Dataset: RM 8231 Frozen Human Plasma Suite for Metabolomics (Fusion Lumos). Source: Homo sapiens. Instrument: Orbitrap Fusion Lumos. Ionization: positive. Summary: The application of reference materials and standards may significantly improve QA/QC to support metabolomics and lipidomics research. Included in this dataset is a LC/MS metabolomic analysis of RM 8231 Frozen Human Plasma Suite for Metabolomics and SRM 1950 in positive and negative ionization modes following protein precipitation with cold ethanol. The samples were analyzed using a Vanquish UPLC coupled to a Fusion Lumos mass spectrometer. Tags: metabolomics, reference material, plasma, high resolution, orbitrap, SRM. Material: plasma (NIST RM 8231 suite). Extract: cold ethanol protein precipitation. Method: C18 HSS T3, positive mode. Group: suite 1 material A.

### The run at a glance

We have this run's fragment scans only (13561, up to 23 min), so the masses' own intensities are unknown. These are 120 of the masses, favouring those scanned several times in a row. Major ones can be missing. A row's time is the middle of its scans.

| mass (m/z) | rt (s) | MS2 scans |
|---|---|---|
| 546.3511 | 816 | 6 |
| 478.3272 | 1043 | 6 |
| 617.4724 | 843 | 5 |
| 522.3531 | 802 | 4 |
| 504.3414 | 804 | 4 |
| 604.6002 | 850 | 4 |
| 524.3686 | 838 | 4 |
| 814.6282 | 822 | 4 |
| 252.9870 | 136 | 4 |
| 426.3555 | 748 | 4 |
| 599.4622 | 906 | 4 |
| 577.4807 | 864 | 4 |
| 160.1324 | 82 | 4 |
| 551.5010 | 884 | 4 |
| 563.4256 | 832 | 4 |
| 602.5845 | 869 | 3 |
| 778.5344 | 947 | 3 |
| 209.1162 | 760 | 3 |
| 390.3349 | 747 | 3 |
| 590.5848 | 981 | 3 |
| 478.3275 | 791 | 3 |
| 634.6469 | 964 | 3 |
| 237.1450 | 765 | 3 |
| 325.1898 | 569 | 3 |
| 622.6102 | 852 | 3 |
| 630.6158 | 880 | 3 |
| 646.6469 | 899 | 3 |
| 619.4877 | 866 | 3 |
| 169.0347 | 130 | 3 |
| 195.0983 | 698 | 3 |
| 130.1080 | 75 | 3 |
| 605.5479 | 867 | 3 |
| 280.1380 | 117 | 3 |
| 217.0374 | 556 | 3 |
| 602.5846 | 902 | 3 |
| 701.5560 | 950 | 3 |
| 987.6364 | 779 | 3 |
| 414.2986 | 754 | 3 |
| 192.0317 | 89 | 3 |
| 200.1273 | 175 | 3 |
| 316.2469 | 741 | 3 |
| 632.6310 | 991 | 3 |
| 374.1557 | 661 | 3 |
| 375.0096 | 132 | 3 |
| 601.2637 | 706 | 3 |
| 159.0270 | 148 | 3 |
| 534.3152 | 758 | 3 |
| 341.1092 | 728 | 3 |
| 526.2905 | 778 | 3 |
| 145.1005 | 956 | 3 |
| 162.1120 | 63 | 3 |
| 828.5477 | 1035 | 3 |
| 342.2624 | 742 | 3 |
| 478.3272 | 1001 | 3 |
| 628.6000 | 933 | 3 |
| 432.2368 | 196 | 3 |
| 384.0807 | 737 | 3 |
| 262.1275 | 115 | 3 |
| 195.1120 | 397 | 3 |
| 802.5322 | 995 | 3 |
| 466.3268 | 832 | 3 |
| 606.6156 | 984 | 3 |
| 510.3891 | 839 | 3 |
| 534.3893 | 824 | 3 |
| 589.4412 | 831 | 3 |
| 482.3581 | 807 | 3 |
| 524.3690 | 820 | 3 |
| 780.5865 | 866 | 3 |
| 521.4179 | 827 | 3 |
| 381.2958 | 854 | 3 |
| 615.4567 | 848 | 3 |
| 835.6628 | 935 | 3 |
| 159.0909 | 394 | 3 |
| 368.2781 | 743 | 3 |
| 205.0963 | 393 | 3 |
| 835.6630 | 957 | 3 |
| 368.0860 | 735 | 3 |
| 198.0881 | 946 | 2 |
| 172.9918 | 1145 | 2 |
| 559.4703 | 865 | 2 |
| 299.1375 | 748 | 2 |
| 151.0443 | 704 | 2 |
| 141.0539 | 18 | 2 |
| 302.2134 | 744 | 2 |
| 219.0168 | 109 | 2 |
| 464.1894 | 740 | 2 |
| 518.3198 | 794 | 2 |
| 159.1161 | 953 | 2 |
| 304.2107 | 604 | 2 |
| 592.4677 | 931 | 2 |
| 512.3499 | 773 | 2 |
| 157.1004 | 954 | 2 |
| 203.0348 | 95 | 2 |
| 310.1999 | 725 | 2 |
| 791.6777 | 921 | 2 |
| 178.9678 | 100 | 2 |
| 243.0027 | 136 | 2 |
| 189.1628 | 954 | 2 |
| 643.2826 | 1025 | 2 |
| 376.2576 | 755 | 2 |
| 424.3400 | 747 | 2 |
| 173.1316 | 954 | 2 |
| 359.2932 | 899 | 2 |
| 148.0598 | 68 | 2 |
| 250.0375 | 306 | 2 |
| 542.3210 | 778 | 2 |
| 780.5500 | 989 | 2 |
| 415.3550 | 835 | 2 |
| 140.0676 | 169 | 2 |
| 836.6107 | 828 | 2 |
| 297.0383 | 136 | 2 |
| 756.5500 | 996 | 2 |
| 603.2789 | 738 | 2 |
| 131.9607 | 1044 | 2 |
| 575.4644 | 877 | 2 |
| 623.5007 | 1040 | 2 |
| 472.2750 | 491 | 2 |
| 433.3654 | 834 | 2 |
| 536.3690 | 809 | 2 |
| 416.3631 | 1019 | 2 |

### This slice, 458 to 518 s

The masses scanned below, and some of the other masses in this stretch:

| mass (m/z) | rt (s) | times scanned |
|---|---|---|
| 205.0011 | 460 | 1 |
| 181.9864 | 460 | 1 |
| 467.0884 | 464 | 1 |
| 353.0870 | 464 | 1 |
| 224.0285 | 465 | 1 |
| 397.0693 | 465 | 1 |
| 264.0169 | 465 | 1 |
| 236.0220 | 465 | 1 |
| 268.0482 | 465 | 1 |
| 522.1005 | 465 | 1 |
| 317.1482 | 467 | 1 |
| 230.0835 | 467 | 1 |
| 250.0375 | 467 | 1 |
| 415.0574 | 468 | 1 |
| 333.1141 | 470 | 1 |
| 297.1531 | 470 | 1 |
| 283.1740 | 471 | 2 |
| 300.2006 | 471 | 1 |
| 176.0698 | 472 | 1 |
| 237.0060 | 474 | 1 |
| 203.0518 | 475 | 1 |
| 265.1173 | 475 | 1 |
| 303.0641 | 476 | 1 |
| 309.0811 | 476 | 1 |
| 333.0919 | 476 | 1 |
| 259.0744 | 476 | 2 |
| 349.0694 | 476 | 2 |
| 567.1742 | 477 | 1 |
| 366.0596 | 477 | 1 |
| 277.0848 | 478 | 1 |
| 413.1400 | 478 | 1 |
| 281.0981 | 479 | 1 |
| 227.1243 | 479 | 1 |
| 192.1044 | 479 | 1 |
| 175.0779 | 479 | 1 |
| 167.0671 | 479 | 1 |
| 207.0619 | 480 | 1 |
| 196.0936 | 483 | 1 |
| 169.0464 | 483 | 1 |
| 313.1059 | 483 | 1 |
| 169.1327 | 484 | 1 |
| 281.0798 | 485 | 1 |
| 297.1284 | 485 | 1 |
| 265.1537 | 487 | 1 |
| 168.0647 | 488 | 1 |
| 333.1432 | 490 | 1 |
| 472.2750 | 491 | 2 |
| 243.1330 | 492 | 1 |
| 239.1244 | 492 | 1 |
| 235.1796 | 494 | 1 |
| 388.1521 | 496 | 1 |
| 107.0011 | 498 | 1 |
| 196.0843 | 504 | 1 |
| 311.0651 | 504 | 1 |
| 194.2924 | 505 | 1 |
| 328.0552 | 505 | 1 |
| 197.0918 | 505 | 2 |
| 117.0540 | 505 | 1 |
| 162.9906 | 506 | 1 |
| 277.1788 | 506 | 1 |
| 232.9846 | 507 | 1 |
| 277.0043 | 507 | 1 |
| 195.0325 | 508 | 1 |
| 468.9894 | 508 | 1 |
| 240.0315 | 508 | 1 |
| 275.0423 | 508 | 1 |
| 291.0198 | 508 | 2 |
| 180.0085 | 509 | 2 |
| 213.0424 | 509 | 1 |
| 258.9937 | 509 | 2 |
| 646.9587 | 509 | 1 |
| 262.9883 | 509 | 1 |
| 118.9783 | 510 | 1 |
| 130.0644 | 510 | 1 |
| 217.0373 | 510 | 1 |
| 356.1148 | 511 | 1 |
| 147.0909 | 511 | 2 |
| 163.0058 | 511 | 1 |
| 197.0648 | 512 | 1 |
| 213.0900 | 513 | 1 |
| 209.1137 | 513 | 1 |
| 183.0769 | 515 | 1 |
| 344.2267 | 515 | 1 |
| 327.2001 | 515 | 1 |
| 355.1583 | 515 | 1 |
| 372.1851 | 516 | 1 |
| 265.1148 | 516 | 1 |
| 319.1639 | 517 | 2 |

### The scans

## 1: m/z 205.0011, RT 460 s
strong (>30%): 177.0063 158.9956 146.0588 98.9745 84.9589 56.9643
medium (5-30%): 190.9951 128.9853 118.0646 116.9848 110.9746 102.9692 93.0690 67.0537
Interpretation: Likely calcium adduct ion: CaC5H9O6+. (p = 0.67)

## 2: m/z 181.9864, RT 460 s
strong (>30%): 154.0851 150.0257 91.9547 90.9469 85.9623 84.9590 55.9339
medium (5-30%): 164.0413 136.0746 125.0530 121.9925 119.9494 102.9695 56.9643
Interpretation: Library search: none. No formula scored well.

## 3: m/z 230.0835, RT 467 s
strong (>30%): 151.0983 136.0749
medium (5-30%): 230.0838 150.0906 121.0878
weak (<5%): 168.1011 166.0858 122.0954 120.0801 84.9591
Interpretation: [M+H]+ of C10H15NO3S; best candidate, uncertain: 4-methoxy-3,5-dimethyl-2-(methylsulfonylmethyl)pyridine, COc1c(C)cnc(CS(C)(=O)=O)c1C. (p = 0.67).
Ranked candidates for C10H15NO3S [M+H]+: 4-methoxy-3,5-dimethyl-2-(methylsulfonylmethyl)pyridine, COc1c(C)cnc(CS(C)(=O)=O)c1C 0.67; none of these 0.33
Peak assignments: 120.0801 = C8H10N+; 121.0878 = C8H11N+•; 122.0954 = C8H12N+; 136.0749 = C8H10NO+ loss of C2H6O2S; 150.0906 = C9H12NO+ loss of CH4O2S; 151.0983 = C9H13NO+•; 168.1011 = C9H14NO2+ loss of CH2OS; 230.0838 = precursor

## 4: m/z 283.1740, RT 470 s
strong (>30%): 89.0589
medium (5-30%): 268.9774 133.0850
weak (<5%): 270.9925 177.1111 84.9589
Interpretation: Likely Hexaethylene glycol, OCCOCCOCCOCCOCCOCCO (C12H26O7, [M+H]+). (p = 0.81). Class: Organooxygen compounds.
Ranked candidates for C12H26O7 [M+H]+: Hexaethylene glycol, OCCOCCOCCOCCOCCOCCO 0.81; none of these 0.19
Peak assignments: 89.0589 = C4H9O2+ (piece *CCOCCO); 133.0850 = C6H13O3+ (piece *CCOCCOCCO)

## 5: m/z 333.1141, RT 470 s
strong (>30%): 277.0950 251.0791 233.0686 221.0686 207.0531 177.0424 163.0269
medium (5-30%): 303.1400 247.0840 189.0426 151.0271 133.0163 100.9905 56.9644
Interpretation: Likely calcium adduct ion: CaC12H25N2O4S+. (p = 0.68)

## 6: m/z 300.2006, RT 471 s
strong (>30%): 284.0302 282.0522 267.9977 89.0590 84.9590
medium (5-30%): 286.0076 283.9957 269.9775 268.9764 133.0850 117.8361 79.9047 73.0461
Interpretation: Appears at about the same time as scan 4, and together they fit one molecule, C12H26O7, as [M+H]+ there and [M+NH4]+ here. [M+NH4]+ of C12H26O7; best candidate, uncertain: Hexaethylene glycol, OCCOCCOCCOCCOCCOCCO.

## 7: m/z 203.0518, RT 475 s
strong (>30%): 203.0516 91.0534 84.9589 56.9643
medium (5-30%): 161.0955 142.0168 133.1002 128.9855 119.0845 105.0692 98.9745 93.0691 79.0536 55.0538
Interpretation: Tentative composition C6H12NaO6+. The call may need more than this one scan. Some main peaks are unassigned, so the spectrum may be mixed.

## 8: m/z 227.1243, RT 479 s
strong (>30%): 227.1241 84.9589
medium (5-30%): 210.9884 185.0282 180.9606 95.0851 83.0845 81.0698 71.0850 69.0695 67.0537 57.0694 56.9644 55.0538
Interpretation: C10H20NaO4+; most likely C10H20O4 as [M+Na]+. No structure assigned.

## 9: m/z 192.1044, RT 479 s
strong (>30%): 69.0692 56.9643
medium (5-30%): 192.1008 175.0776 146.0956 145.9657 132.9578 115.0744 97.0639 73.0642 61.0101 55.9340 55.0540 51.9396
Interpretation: Tentative composition C8H18NO2S+. (p = 0.77).
Peak assignments: 55.0540 = C4H7+; 61.0101 = C2H5S+; 69.0692 = C5H9+; 73.0642 = C4H9O+; 97.0639 = C6H9O+; 115.0744 = C6H11O2+ loss of C2H7NS; 175.0776 = C8H15O2S+ loss of NH3

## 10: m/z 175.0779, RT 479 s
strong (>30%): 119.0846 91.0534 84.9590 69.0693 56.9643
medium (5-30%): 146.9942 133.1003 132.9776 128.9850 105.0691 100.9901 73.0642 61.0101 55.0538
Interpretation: Tentative composition C8H15O2S+. Another ion of the same compound would help confirm this. Some main peaks are unassigned, so the spectrum may be mixed.

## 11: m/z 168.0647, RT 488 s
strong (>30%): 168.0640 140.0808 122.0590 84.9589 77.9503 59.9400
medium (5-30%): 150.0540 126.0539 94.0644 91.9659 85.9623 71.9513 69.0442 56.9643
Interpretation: Tentative composition C8H10NO3+. Some main peaks are unassigned, so the spectrum may be mixed.

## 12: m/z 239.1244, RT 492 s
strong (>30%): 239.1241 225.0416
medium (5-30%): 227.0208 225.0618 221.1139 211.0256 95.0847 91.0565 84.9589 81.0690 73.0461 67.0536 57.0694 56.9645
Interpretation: Tentative composition C11H20NaO4+. The call may need more than this one scan.

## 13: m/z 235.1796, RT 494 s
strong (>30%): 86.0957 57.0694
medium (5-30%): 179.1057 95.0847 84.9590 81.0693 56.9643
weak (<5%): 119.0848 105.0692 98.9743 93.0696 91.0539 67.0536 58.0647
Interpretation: C14H23N2O+; most likely C14H22N2O as [M+H]+. No structure assigned. The call may need more than this one scan. (p = 0.70).
Peak assignments: 57.0694 = C4H9+; 67.0536 = C5H7+; 81.0693 = C6H9+; 86.0957 = C5H12N+; 95.0847 = C7H11+

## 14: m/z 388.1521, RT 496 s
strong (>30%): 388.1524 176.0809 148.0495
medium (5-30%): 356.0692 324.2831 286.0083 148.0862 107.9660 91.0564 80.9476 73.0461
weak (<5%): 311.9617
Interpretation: [M+H]+ of C19H22ClN5O2; a weak lead is 4'-hydroxytrazodone, O=c1n(CCCN2CCN(c3ccc(O)c(Cl)c3)CC2)nc2ccccn12 or something close to it. (p = 0.52). Class: Diazinanes.
Ranked candidates for C19H22ClN5O2 [M+H]+: 4'-hydroxytrazodone, O=c1n(CCCN2CCN(c3ccc(O)c(Cl)c3)CC2)nc2ccccn12 0.32; O=c1n(CCC[N+]2([O-])CCN(c3cccc(Cl)c3)CC2)nc2ccccn12 0.04; none of these 0.64
Peak assignments: 148.0495 = C7H6N3O+; 148.0862 = C8H10N3+; 176.0809 = C9H10N3O+; 388.1524 = precursor

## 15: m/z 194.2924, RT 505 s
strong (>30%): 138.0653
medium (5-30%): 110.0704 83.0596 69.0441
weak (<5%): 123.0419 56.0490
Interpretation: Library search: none. No formula scored well.

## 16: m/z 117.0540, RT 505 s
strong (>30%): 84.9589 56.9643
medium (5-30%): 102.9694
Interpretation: Tentative composition C5H9O3+. The call may need more than this one scan. Some main peaks are unassigned, so the spectrum may be mixed.

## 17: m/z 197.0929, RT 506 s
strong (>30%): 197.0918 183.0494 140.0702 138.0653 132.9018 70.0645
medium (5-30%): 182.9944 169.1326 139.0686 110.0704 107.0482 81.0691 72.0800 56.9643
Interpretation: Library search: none. No formula scored well. Low-mass fragments fit 107.0482 C7H7O+, 81.0691 C6H9+, 72.0800 C4H10N+, 70.0645 C4H8N+. Often a marker: 70.0645 (proline immonium); isomers are possible.

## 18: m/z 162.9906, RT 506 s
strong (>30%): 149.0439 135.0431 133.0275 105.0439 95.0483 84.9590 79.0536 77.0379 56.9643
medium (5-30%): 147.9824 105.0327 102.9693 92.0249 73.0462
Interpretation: Likely calcium adduct ion: CaC3H7O5+. (p = 0.51)

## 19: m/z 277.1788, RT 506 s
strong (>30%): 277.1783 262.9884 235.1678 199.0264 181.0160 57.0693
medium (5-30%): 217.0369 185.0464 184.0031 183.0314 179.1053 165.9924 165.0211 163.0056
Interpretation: Ion formula C17H25O3+; adduct and structure open. A better scan would help confirm this. Some main peaks are unassigned, so the spectrum may be mixed.

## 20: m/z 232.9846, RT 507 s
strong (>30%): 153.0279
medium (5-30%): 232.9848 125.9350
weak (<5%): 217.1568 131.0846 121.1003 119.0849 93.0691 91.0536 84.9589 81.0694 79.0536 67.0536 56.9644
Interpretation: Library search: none. No formula scored well. Precursor loses SO3 to 153.0279. Low-mass fragments fit 153.0279 C6H5N2O3+.

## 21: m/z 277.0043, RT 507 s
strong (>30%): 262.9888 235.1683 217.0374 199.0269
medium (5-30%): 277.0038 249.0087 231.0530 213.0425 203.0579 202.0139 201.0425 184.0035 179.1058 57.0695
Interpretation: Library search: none. Tentative formulas, best first: C7H9N4O4S2+ 0.25. Low-mass fragments fit 57.0695 C4H9+.

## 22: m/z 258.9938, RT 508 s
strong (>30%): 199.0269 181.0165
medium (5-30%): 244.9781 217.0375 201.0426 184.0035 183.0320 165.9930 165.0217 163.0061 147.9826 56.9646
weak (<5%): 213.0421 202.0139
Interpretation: Likely metal adduct ion. (p = 0.86)

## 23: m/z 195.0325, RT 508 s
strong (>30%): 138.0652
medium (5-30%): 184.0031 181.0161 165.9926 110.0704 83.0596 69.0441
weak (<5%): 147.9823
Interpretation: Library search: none. No formula scored well. Low-mass fragments fit 83.0596 C4H7N2+, 69.0441 C3H5N2+.

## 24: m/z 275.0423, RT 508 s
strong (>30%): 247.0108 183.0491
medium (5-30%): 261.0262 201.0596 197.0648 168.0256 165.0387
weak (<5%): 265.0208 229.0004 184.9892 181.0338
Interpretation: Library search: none. Tentative formulas, best first: C7H15O9S+ 0.11; C7H17O7P2+ 0.09. Precursor loses C2H4 to 247.0108.

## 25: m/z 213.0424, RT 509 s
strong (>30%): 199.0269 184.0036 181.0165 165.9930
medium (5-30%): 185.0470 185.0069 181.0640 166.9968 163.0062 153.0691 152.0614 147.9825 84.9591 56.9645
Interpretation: Likely calcium adduct ion: CaC8H13O4+. (p = 0.80)

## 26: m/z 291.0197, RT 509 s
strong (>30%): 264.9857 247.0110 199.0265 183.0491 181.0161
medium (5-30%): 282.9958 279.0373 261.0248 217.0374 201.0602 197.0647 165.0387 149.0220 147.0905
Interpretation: Likely metal adduct ion. A better scan would help confirm this. (p = 0.72)

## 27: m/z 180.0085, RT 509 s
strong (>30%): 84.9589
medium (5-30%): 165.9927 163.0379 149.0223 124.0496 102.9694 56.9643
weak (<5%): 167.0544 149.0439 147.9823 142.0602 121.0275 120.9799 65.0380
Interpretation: Likely calcium adduct ion: CaC7H8O3+. (p = 0.74)

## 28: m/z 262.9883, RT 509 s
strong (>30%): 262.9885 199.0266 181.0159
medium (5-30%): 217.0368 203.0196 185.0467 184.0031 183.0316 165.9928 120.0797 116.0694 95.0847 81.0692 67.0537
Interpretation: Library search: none. No formula scored well. Precursor loses SO3 to 183.0316.

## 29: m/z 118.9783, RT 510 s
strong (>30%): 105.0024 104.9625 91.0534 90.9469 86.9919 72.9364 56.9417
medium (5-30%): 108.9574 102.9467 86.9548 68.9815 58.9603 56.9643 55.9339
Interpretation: Likely iron adduct ion: FeC2H7O2+. (p = 0.97)

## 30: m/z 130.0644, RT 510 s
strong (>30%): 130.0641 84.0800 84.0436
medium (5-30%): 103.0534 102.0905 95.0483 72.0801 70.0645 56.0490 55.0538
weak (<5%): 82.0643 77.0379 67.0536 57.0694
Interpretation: Tentative composition C9H8N+.

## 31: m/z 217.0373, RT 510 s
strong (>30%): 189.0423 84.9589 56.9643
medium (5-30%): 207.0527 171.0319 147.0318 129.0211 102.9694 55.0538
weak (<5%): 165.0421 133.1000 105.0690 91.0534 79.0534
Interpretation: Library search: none. No formula scored well. Precursor loses CO to 189.0423. Low-mass fragments fit 55.0538 C4H7+.

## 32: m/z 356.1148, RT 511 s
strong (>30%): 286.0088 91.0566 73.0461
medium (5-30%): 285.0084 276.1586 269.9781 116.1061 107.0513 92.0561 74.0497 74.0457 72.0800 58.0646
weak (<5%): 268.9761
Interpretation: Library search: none. No formula scored well. Precursor loses SO3 to 276.1586. Low-mass fragments fit 116.1061 C6H14NO+, 72.0800 C4H10N+, 58.0646 C3H8N+.

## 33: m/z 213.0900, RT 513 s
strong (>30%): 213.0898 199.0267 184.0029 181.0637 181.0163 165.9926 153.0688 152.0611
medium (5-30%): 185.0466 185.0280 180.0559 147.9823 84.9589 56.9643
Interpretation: Ion formula C14H13O2+; adduct and structure open.

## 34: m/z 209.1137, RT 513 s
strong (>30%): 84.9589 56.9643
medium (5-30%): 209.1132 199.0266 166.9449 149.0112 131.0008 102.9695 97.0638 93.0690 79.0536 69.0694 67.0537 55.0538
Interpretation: Ion formula C10H18NaO3+; adduct and structure open. Some main peaks are unassigned, so the spectrum may be mixed.

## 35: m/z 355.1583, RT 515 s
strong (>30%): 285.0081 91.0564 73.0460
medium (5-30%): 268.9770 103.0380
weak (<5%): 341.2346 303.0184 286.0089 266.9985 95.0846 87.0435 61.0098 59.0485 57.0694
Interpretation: Likely siloxane background ion. (p = 0.95)

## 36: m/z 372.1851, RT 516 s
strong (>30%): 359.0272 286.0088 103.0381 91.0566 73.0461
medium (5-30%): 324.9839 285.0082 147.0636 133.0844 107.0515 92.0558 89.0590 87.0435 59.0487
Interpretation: Likely siloxane background ion. (p = 0.95)

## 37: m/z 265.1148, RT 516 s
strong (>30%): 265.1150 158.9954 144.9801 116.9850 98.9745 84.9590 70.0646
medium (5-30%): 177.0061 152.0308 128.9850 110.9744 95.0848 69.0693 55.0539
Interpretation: Ion formula C11H18N2NaO4+; adduct and structure open. Another ion of the same compound would help confirm this. Some main peaks are unassigned, so the spectrum may be mixed.

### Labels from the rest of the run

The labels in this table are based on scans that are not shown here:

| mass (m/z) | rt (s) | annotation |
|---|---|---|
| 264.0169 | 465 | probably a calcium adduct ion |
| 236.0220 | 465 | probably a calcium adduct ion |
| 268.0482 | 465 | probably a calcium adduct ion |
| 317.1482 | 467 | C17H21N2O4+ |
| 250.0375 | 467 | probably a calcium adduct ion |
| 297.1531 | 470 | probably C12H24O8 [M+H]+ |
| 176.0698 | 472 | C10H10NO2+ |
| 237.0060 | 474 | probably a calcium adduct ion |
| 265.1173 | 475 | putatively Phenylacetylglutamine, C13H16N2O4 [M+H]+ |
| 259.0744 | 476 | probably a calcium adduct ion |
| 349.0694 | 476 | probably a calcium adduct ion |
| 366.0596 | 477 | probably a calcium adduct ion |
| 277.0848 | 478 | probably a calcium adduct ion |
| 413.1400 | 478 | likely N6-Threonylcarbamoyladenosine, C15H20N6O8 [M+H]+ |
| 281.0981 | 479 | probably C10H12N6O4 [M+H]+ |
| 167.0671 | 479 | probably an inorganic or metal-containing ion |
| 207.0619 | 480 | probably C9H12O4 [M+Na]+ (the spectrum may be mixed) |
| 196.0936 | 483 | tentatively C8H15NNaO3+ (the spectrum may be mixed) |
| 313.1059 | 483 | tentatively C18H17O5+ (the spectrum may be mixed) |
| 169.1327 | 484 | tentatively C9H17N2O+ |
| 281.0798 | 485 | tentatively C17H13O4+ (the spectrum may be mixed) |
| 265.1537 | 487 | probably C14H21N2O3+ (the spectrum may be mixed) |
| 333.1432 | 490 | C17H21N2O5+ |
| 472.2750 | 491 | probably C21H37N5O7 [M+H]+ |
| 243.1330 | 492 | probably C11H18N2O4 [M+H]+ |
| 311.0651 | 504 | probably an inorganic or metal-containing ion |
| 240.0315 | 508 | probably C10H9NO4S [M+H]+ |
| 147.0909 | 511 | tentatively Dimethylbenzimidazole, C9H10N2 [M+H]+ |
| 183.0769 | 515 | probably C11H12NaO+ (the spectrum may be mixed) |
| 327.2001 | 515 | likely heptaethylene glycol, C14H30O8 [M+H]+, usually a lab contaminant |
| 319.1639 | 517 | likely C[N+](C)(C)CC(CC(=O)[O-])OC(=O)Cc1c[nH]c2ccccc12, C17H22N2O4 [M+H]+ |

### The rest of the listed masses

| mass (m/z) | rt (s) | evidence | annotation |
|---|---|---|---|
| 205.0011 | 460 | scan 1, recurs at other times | probably a calcium adduct ion (perhaps background, or a peak's tail) |
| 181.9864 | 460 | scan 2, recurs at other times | not assigned (perhaps background, or a peak's tail) |
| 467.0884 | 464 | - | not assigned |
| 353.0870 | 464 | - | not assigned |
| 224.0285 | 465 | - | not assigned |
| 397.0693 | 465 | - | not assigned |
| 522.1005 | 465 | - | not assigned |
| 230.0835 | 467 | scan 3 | tentatively 4-methoxy-3,5-dimethyl-2-(methylsulfonylmethyl)pyridine, C10H15NO3S [M+H]+ |
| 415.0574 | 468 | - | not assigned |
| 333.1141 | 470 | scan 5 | probably a calcium adduct ion |
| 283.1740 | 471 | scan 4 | likely Hexaethylene glycol, C12H26O7 [M+H]+, usually a lab contaminant |
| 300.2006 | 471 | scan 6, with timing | probably [M+NH4]+ of the molecule that gives 283.1740 (likely Hexaethylene glycol), usually a lab contaminant |
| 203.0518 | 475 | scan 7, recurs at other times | tentatively C6H12NaO6+ (the spectrum may be mixed) (perhaps background, or a peak's tail) |
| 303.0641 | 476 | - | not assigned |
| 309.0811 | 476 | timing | probably [M+2Na-H]+ of the molecule that gives 265.1173 (putatively Phenylacetylglutamine) |
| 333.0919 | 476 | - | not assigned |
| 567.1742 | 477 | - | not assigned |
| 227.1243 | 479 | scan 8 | probably C10H20O4 [M+Na]+ |
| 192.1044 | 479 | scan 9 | tentatively C8H18NO2S+ |
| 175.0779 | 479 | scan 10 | tentatively C8H15O2S+ (the spectrum may be mixed) |
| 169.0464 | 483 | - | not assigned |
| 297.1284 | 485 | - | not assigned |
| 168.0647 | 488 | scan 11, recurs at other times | tentatively C8H10NO3+ (the spectrum may be mixed) (perhaps background, or a peak's tail) |
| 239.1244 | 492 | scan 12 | tentatively C11H20NaO4+ |
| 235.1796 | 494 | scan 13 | probably C14H22N2O [M+H]+ |
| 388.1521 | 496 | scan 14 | tentatively 4'-hydroxytrazodone or an isomer, C19H22ClN5O2 [M+H]+ |
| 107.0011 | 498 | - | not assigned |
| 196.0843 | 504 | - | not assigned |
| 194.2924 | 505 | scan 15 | not assigned |
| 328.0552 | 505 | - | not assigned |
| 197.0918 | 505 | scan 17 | not assigned |
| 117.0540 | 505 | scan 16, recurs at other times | tentatively C5H9O3+ (the spectrum may be mixed) (perhaps background, or a peak's tail) |
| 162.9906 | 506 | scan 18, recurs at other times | probably a calcium adduct ion (perhaps background, or a peak's tail) |
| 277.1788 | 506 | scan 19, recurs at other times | probably C17H25O3+ (the spectrum may be mixed) (perhaps background, or a peak's tail) |
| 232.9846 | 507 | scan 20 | not assigned |
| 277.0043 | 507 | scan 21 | not assigned |
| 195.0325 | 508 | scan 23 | not assigned |
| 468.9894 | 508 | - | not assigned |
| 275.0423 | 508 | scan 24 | not assigned |
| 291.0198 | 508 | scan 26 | probably a metal adduct ion |
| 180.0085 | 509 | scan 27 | probably a calcium adduct ion |
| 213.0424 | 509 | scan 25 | probably a calcium adduct ion |
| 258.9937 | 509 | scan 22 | probably a metal adduct ion |
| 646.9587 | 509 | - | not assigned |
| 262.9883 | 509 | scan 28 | not assigned |
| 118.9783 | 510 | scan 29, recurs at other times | probably an iron adduct ion (perhaps background, or a peak's tail) |
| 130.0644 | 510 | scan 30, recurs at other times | tentatively C9H8N+ (perhaps background, or a peak's tail) |
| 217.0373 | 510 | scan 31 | not assigned |
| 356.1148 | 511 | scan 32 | not assigned |
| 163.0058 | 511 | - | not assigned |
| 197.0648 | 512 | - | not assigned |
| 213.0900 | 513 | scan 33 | probably C14H13O2+ |
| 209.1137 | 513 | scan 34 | probably C10H18NaO3+ (the spectrum may be mixed) |
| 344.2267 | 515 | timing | probably [M+NH4]+ of the molecule that gives 327.2001 (likely heptaethylene glycol), usually a lab contaminant |
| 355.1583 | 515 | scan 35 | probably a siloxane background ion |
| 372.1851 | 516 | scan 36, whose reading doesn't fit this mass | not assigned |
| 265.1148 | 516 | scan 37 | probably C11H18N2NaO4+ (the spectrum may be mixed) |

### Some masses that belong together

- At 471 s, 2 masses probably come from one molecule, likely Hexaethylene glycol (C12H26O7), usually a lab contaminant: 283.1740 [M+H]+ and 300.2006 [M+NH4]+.
- At 475 s, 2 masses probably come from one molecule, putatively Phenylacetylglutamine (C13H16N2O4): 265.1173 [M+H]+ and 309.0811 [M+2Na-H]+.
- At 515 s, 2 masses probably come from one molecule, likely heptaethylene glycol (C14H30O8), usually a lab contaminant: 327.2001 [M+H]+ and 344.2267 [M+NH4]+.